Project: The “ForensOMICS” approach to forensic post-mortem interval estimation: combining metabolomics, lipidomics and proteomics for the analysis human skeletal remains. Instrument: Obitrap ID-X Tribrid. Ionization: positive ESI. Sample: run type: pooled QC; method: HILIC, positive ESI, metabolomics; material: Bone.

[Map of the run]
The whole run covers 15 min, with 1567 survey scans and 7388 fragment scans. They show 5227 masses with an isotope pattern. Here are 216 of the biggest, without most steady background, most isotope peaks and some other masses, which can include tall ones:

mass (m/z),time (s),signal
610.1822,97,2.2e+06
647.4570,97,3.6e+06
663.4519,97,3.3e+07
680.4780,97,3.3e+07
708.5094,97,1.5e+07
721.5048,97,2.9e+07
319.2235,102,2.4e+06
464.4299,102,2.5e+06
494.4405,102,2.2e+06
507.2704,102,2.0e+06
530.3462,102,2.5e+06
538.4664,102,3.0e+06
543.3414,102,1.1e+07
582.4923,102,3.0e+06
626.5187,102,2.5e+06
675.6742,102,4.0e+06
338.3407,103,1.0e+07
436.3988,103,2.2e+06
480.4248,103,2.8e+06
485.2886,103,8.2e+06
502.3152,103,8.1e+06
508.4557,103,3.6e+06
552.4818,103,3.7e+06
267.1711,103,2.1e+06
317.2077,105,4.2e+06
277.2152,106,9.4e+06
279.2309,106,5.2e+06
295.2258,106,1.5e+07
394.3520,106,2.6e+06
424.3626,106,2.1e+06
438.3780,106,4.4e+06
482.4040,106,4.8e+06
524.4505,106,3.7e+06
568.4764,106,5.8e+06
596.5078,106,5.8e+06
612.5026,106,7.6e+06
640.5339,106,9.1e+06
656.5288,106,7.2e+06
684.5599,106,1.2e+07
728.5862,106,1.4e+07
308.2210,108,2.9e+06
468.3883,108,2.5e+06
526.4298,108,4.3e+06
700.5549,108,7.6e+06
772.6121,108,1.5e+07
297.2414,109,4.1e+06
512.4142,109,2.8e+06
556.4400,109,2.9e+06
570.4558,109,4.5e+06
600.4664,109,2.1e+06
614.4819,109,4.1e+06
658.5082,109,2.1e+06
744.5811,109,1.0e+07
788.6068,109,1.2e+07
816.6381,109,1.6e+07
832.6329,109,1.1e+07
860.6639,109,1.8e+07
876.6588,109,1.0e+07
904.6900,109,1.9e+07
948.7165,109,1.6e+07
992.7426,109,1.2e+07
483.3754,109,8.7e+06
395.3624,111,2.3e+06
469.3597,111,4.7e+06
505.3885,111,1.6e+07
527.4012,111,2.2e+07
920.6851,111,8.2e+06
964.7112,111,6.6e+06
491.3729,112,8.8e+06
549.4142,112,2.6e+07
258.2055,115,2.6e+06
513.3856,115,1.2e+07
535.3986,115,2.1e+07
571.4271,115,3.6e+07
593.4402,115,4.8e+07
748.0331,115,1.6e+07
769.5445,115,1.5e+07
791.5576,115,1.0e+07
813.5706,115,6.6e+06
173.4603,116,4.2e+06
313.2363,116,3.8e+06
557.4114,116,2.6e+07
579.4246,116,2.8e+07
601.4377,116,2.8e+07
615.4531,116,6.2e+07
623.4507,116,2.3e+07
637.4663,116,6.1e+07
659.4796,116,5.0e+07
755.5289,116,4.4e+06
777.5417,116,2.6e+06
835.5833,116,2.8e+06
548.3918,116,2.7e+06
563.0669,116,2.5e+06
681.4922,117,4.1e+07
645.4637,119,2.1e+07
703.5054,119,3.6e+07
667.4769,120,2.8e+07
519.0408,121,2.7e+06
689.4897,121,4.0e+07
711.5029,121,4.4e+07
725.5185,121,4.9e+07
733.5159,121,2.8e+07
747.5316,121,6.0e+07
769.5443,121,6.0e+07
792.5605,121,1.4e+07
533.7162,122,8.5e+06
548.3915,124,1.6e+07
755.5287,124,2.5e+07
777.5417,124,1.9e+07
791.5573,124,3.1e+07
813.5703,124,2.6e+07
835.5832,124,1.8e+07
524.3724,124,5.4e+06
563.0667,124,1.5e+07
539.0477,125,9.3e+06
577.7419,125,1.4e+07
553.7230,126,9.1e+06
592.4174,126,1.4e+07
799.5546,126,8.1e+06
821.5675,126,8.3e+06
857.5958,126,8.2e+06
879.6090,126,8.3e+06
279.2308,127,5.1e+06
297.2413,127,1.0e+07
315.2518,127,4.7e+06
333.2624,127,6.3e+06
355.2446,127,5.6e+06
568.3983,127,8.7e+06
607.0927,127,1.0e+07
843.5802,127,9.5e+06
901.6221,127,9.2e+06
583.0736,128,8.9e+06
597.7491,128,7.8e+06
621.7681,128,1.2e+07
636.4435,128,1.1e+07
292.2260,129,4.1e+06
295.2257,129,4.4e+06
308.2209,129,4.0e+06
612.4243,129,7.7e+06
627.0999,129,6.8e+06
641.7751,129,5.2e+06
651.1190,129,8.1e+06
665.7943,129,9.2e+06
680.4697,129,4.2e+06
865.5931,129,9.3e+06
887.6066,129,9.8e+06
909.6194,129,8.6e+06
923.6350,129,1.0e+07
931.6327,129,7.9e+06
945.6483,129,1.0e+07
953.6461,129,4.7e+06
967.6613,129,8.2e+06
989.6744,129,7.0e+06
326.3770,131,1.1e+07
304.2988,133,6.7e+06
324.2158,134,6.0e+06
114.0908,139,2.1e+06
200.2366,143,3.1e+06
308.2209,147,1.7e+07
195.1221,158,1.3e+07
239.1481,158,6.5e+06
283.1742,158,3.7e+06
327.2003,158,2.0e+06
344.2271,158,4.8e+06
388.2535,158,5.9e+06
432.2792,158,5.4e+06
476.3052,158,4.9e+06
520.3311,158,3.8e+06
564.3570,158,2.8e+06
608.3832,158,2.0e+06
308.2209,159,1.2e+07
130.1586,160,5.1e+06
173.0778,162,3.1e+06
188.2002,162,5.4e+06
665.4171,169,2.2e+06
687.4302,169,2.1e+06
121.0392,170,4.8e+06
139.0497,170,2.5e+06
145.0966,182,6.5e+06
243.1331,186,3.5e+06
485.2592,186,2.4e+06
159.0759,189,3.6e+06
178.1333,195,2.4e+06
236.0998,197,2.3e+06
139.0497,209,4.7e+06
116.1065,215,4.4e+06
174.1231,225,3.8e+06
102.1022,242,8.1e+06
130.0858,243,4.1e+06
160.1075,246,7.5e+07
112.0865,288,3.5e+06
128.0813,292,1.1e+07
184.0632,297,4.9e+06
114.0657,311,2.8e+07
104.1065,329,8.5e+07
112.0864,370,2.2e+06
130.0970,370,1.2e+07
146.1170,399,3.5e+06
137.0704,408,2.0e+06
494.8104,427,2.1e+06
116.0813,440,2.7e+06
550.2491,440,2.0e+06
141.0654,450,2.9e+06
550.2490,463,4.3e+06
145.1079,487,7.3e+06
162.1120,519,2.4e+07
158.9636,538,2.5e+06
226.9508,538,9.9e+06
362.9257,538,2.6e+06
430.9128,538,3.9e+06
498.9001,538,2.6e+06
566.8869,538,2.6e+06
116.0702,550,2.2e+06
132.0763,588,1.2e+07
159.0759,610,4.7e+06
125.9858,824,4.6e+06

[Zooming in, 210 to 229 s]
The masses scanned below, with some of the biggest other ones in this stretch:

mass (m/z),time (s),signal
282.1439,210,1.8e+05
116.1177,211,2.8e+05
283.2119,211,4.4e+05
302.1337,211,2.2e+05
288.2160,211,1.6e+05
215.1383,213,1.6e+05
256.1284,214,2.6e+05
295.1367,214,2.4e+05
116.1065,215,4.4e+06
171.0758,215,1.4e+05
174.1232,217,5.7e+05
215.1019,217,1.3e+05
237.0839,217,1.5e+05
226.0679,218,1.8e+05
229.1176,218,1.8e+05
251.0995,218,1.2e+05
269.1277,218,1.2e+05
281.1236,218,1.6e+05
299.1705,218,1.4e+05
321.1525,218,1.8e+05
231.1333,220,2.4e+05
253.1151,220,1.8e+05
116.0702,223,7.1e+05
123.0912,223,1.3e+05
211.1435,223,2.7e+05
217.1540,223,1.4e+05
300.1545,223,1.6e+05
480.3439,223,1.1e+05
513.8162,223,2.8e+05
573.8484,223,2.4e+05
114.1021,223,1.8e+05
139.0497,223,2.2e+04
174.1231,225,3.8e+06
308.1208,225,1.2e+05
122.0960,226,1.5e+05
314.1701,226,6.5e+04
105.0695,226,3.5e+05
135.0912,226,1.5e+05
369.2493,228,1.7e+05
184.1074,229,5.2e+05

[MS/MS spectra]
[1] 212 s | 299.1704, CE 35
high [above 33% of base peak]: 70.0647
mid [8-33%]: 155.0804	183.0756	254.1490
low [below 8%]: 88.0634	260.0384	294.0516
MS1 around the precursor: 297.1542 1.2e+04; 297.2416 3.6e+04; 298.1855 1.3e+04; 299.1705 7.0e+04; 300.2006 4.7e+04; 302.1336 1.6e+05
Composition C13H23N4O4+; not identified further.
Peaks: 70.0647: C4H8N+ | 155.0804: C7H11N2O2+ | 183.0756: C8H11N2O3+ | 254.1490: C12H20N3O3+

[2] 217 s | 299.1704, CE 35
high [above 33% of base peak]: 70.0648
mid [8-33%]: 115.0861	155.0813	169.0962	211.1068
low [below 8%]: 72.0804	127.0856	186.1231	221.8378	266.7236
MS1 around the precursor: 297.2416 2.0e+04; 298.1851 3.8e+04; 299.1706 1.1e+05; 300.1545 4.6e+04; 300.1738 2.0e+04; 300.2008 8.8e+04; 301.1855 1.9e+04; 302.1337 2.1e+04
Likely formula C13H22N4O4 ([M+H]+, ion C13H23N4O4+).
Structure candidates for C13H22N4O4 [M+H]+, most likely first: CC(C)C(NC=O)C(=O)NCC(=O)N1CCCC1C(N)=O (in silico) 0.13 | something else 0.87
Peaks: 70.0648: C4H8N+ | 72.0804: C4H10N+ | 115.0861: C5H11N2O+ | 127.0856: C6H11N2O+ | 155.0813: C7H11N2O2+ | 169.0962: C8H13N2O2+ | 186.1231: C8H16N3O2+ | 211.1068: C10H15N2O3+

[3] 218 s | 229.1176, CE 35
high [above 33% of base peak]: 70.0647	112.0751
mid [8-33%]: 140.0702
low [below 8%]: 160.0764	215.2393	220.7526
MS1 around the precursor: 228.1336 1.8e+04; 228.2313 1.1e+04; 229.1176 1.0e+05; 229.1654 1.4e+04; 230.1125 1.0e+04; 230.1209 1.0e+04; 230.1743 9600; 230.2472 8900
Likely formula C10H16N2O4 ([M+H]+, ion C10H17N2O4+). Likely class: Carboxylic acids and derivatives.
Structure candidates for C10H16N2O4 [M+H]+, most likely first: CC(=O)N1CCCC1C(=O)NC(C)C(=O)O (in silico) 0.11 | something else 0.89
Peaks: 70.0647: C4H8N+ | 112.0751: C6H10NO+ | 140.0702: C7H10NO2+

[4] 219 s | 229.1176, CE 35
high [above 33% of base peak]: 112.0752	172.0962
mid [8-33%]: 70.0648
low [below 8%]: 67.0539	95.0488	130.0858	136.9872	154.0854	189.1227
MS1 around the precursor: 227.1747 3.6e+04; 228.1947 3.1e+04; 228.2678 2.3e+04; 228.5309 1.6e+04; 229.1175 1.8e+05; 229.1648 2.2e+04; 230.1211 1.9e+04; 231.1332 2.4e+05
Likely formula C10H16N2O4 ([M+H]+, ion C10H17N2O4+).
Peaks: 70.0648: C4H8N+ | 112.0752: C6H10NO+ | 130.0858: C6H12NO2+ | 172.0962: C8H14NO3+

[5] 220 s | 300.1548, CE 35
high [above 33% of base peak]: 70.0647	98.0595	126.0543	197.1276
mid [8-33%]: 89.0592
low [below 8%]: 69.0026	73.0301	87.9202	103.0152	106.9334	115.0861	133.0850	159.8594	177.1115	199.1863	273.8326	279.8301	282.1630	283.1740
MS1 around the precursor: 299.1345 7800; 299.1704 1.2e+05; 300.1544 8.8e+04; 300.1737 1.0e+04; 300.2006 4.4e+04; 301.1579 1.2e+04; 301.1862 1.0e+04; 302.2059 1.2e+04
Likely formula C13H21N3O5 ([M+H]+, ion C13H22N3O5+). Likely class: Carboxylic acids and derivatives.
Structure candidates for C13H21N3O5 [M+H]+, most likely first: CC(C)C(NC(=O)C1CCCN1C=O)C(=O)NCC(=O)O (in silico) 0.14 | CC(C)C(NC(=O)CNC(=O)C1CCCN1C=O)C(=O)O (in silico) 0.07 | something else 0.79
Peaks: 70.0647: C4H8N+ | 89.0592: C4H9O2+ | 98.0595: C5H8NO+ | 115.0861: C5H11N2O+ | 126.0543: C6H8NO2+ | 133.0850: C6H13O3+ | 177.1115: C8H17O4+ | 197.1276: C10H17N2O2+

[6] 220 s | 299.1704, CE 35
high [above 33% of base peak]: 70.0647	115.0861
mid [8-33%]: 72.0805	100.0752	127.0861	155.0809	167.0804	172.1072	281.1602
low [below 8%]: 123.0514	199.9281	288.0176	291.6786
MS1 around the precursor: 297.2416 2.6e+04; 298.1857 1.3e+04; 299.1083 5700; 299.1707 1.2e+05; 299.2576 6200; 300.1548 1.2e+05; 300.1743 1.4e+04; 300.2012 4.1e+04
Likely formula C13H22N4O4 ([M+H]+, ion C13H23N4O4+).
Structure candidates for C13H22N4O4 [M+H]+, most likely first: CC(C)C(NC=O)C(=O)NCC(=O)N1CCCC1C(N)=O (in silico) 0.13 | something else 0.87
Peaks: 70.0647: C4H8N+ | 72.0805: C4H10N+ | 100.0752: C5H10NO+ | 115.0861: C5H11N2O+ | 127.0861: C6H11N2O+ | 155.0809: C7H11N2O2+ | 167.0804: C8H11N2O2+ | 172.1072: C7H14N3O2+ | 281.1602: C13H21N4O3+

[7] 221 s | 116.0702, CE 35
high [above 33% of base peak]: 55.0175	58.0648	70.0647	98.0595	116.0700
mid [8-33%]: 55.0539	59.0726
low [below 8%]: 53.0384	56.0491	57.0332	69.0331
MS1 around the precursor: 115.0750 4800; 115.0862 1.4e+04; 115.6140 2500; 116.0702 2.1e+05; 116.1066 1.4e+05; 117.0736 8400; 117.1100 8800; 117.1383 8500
Likely formula C5H9NO2 ([M+H]+, ion C5H10NO2+).
Structure candidates for C5H9NO2 [M+H]+, most likely first: 5-(hydroxymethyl)pyrrolidin-2-one, O=C1CCC(CO)N1 0.07 | 5-iminopentanoic acid, N=CCCCC(=O)O 0.04 | something else 0.89
Peaks: 55.0175: C3H3O+ | 55.0539: C4H7+ | 56.0491: C3H6N+ | 57.0332: C3H5O+ | 58.0648: C3H8N+ | 70.0647: C4H8N+ | 98.0595: C5H8NO+ | 116.0700: C5H10NO2+ (precursor)

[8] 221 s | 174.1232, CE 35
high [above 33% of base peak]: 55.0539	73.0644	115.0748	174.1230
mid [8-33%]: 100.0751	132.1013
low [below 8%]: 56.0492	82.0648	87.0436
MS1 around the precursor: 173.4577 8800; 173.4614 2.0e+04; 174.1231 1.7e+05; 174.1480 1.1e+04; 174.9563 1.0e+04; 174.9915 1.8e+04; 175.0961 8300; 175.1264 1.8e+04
Likely formula C7H15N3O2 ([M+H]+, ion C7H16N3O2+).
Peaks: 55.0539: C4H7+ | 56.0492: C3H6N+ | 73.0644: C4H9O+ | 82.0648: C5H8N+ | 87.0436: C4H7O2+ | 100.0751: C5H10NO+ | 115.0748: C6H11O2+ | 132.1013: C6H14NO2+ | 174.1230: C7H16N3O2+ (precursor)

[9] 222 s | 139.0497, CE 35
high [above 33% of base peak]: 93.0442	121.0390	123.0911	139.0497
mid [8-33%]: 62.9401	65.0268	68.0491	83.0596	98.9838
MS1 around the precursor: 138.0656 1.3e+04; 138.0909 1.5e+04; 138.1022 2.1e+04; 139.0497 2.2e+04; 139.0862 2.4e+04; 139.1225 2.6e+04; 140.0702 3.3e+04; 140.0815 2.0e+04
Likely formula C6H6N2O2 ([M+H]+, ion C6H7N2O2+).
Structure candidates for C6H6N2O2 [M+H]+, most likely first: Urocanic acid, O=C(O)C=Cc1cnc[nH]1 0.19 | 2-aminonicotinic acid, Nc1ncccc1C(=O)O 0.08 | 2-hydroxy-2-pyrazin-2-ylacetaldehyde, O=CC(O)c1cnccn1 0.03 | something else 0.70
Peaks: 68.0491: C4H6N+ | 83.0596: C4H7N2+ | 93.0442: C5H5N2+ | 121.0390: C6H5N2O+ | 139.0497: C6H7N2O2+ (precursor)

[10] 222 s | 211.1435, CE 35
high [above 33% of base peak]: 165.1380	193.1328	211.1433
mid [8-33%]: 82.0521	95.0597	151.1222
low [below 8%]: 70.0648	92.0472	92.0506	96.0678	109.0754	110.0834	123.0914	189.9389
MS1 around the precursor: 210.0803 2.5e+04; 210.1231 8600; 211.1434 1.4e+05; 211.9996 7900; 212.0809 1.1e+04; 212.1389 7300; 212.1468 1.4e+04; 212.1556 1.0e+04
Likely formula C11H18N2O2 ([M+H]+, ion C11H19N2O2+).
Peaks: 70.0648: C4H8N+ | 95.0597: C5H7N2+ | 109.0754: C6H9N2+ | 123.0914: C7H11N2+ | 151.1222: C9H15N2+ | 165.1380: C10H17N2+ | 193.1328: C11H17N2O+ | 211.1433: C11H19N2O2+ (precursor)

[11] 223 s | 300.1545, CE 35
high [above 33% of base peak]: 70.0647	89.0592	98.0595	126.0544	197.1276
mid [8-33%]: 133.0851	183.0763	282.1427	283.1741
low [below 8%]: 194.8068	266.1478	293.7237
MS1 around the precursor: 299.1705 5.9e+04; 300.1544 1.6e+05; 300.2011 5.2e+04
Likely formula C13H21N3O5 ([M+H]+, ion C13H22N3O5+). Likely class: Carboxylic acids and derivatives.
Structure candidates for C13H21N3O5 [M+H]+, most likely first: CC(C)C(NC(=O)C1CCCN1C=O)C(=O)NCC(=O)O (in silico) 0.14 | CC(C)C(NC(=O)CNC(=O)C1CCCN1C=O)C(=O)O (in silico) 0.07 | something else 0.79
Peaks: 70.0647: C4H8N+ | 89.0592: C4H9O2+ | 98.0595: C5H8NO+ | 126.0544: C6H8NO2+ | 133.0851: C6H13O3+ | 183.0763: C8H11N2O3+ | 197.1276: C10H17N2O2+ | 282.1427: C13H20N3O4+

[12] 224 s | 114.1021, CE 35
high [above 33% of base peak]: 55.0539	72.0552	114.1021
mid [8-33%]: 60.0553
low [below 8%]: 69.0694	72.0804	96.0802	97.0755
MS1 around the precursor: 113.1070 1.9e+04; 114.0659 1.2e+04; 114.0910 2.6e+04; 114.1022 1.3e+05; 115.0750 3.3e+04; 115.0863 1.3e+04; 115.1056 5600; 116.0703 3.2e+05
Likely formula C5H11N3 ([M+H]+, ion C5H12N3+). Likely class: Organonitrogen compounds.
Structure candidates for C5H11N3 [M+H]+, most likely first: 2-but-3-enylguanidine, C=CCCN=C(N)N 0.34 | 2-(cyclopropylmethyl)guanidine, NC(N)=NCC1CC1 0.05 | something else 0.61
Peaks: 55.0539: C4H7+ | 72.0804: C4H10N+ | 97.0755: C5H9N2+ | 114.1021: C5H12N3+ (precursor)

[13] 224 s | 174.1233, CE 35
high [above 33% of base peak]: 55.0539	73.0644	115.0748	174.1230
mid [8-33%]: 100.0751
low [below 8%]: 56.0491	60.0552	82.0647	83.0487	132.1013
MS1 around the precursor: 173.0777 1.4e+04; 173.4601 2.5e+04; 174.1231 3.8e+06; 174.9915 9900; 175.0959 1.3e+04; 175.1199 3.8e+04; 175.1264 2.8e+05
Likely formula C7H15N3O2 ([M+H]+, ion C7H16N3O2+).
Peaks: 55.0539: C4H7+ | 56.0491: C3H6N+ | 73.0644: C4H9O+ | 82.0647: C5H8N+ | 100.0751: C5H10NO+ | 115.0748: C6H11O2+ | 132.1013: C6H14NO2+ | 174.1230: C7H16N3O2+ (precursor)

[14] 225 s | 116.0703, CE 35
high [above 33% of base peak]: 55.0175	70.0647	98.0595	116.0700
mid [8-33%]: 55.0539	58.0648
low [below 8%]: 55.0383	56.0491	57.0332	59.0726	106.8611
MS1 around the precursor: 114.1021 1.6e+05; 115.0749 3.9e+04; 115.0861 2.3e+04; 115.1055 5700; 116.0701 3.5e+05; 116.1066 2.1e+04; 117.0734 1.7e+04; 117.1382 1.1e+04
Likely formula C5H9NO2 ([M+H]+, ion C5H10NO2+).
Structure candidates for C5H9NO2 [M+H]+, most likely first: 5-(hydroxymethyl)pyrrolidin-2-one, O=C1CCC(CO)N1 0.07 | 5-iminopentanoic acid, N=CCCCC(=O)O 0.04 | something else 0.89
Peaks: 55.0175: C3H3O+ | 55.0539: C4H7+ | 56.0491: C3H6N+ | 57.0332: C3H5O+ | 58.0648: C3H8N+ | 70.0647: C4H8N+ | 98.0595: C5H8NO+ | 116.0700: C5H10NO2+ (precursor)

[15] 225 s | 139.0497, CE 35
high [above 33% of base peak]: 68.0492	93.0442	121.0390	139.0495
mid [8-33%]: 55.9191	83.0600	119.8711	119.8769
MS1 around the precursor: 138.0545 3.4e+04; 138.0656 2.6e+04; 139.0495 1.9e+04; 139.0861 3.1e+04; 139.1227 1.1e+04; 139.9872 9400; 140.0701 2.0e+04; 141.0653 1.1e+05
Likely formula C6H6N2O2 ([M+H]+, ion C6H7N2O2+).
Structure candidates for C6H6N2O2 [M+H]+, most likely first: Urocanic acid, O=C(O)C=Cc1cnc[nH]1 0.22 | 2-aminonicotinic acid, Nc1ncccc1C(=O)O 0.08 | something else 0.70
Peaks: 68.0492: C4H6N+ | 83.0600: C4H7N2+ | 93.0442: C5H5N2+ | 121.0390: C6H5N2O+ | 139.0495: C6H7N2O2+ (precursor)

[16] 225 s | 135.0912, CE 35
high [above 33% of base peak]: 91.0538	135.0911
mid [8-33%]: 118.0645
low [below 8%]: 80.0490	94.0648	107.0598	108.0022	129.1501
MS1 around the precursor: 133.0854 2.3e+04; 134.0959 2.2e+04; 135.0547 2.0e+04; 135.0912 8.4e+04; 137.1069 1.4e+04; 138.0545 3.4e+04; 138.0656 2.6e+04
Composition C8H11N2+; not identified further. Likely class: Benzene and substituted derivatives.
Peaks: 80.0490: C5H6N+ | 91.0538: C7H7+ | 107.0598: C6H7N2+ | 118.0645: C8H8N+ | 135.0911: C8H11N2+ (precursor)

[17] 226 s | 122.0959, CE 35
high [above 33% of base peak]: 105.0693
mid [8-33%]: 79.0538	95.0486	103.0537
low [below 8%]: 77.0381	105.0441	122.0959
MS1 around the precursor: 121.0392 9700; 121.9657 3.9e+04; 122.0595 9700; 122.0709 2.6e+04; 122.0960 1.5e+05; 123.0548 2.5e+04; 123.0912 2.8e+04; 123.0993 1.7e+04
Neutral formula C8H11N ([M+H]+); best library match Phenethylamine, SMILES NCCc1ccccc1. Regioisomers cannot be ruled out by MS2.
Peaks: 77.0381: C6H5+ phenyl | 79.0538: C6H7+ | 105.0693: C8H9+ | 122.0959: C8H12N+ (precursor)

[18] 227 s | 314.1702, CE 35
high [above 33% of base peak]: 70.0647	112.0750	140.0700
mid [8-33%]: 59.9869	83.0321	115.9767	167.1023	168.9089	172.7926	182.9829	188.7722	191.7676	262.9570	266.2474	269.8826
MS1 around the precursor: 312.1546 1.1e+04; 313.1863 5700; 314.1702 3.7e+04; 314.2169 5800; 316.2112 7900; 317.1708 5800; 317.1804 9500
Likely formula C14H23N3O5 ([M+H]+, ion C14H24N3O5+). A better scan would help confirm this.
Peaks: 70.0647: C4H8N+ | 112.0750: C6H10NO+ | 140.0700: C7H10NO2+ | 167.1023: C5H15N2O4+

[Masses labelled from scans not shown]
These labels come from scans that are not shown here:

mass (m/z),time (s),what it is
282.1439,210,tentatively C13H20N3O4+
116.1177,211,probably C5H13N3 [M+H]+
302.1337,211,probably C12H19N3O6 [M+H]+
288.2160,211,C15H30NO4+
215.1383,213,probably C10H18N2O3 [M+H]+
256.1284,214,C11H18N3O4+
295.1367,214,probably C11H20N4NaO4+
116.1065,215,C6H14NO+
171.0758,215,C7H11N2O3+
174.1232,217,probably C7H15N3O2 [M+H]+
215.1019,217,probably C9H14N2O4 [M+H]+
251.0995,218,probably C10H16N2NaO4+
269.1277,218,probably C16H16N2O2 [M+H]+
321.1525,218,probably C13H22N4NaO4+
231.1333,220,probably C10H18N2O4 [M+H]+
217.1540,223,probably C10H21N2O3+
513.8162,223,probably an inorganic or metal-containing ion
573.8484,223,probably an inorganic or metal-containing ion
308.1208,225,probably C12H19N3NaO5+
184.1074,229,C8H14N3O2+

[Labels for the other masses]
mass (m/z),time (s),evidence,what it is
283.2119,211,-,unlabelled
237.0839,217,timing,probably [M+Na]+ of the molecule that gives 215.1019 (C9H14N2O4)
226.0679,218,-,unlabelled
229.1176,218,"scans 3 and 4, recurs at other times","probably C10H16N2O4 [M+H]+ (perhaps background, or a peak's tail)"
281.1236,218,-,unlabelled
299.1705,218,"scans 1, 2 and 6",probably C13H22N4O4 [M+H]+
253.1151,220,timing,probably [M+Na]+ of the molecule that gives 231.1333 (C10H18N2O4)
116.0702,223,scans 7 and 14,probably C5H9NO2 [M+H]+
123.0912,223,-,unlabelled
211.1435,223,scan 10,probably C11H18N2O2 [M+H]+
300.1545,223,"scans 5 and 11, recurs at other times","probably C13H21N3O5 [M+H]+ (perhaps background, or a peak's tail)"
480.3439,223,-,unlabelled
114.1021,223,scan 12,probably C5H11N3 [M+H]+
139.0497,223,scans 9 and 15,probably C6H6N2O2 [M+H]+
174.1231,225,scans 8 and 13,probably C7H15N3O2 [M+H]+
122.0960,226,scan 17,"putatively Phenethylamine, C8H11N [M+H]+"
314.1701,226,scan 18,probably C14H23N3O5 [M+H]+
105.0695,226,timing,probably [M+H-NH3]+ of the molecule that gives 122.0960 (putatively Phenethylamine)
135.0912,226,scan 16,C8H11N2+
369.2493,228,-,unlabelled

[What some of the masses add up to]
- At 217 s, 2 masses probably come from one molecule, C9H14N2O4: 215.1019 [M+H]+ and 237.0839 [M+Na]+.
- At 220 s, 2 masses probably come from one molecule, C10H18N2O4: 231.1333 [M+H]+ and 253.1151 [M+Na]+.
- At 226 s, 2 masses probably come from one molecule, putatively Phenethylamine (C8H11N): 122.0960 [M+H]+ and 105.0695 [M+H-NH3]+.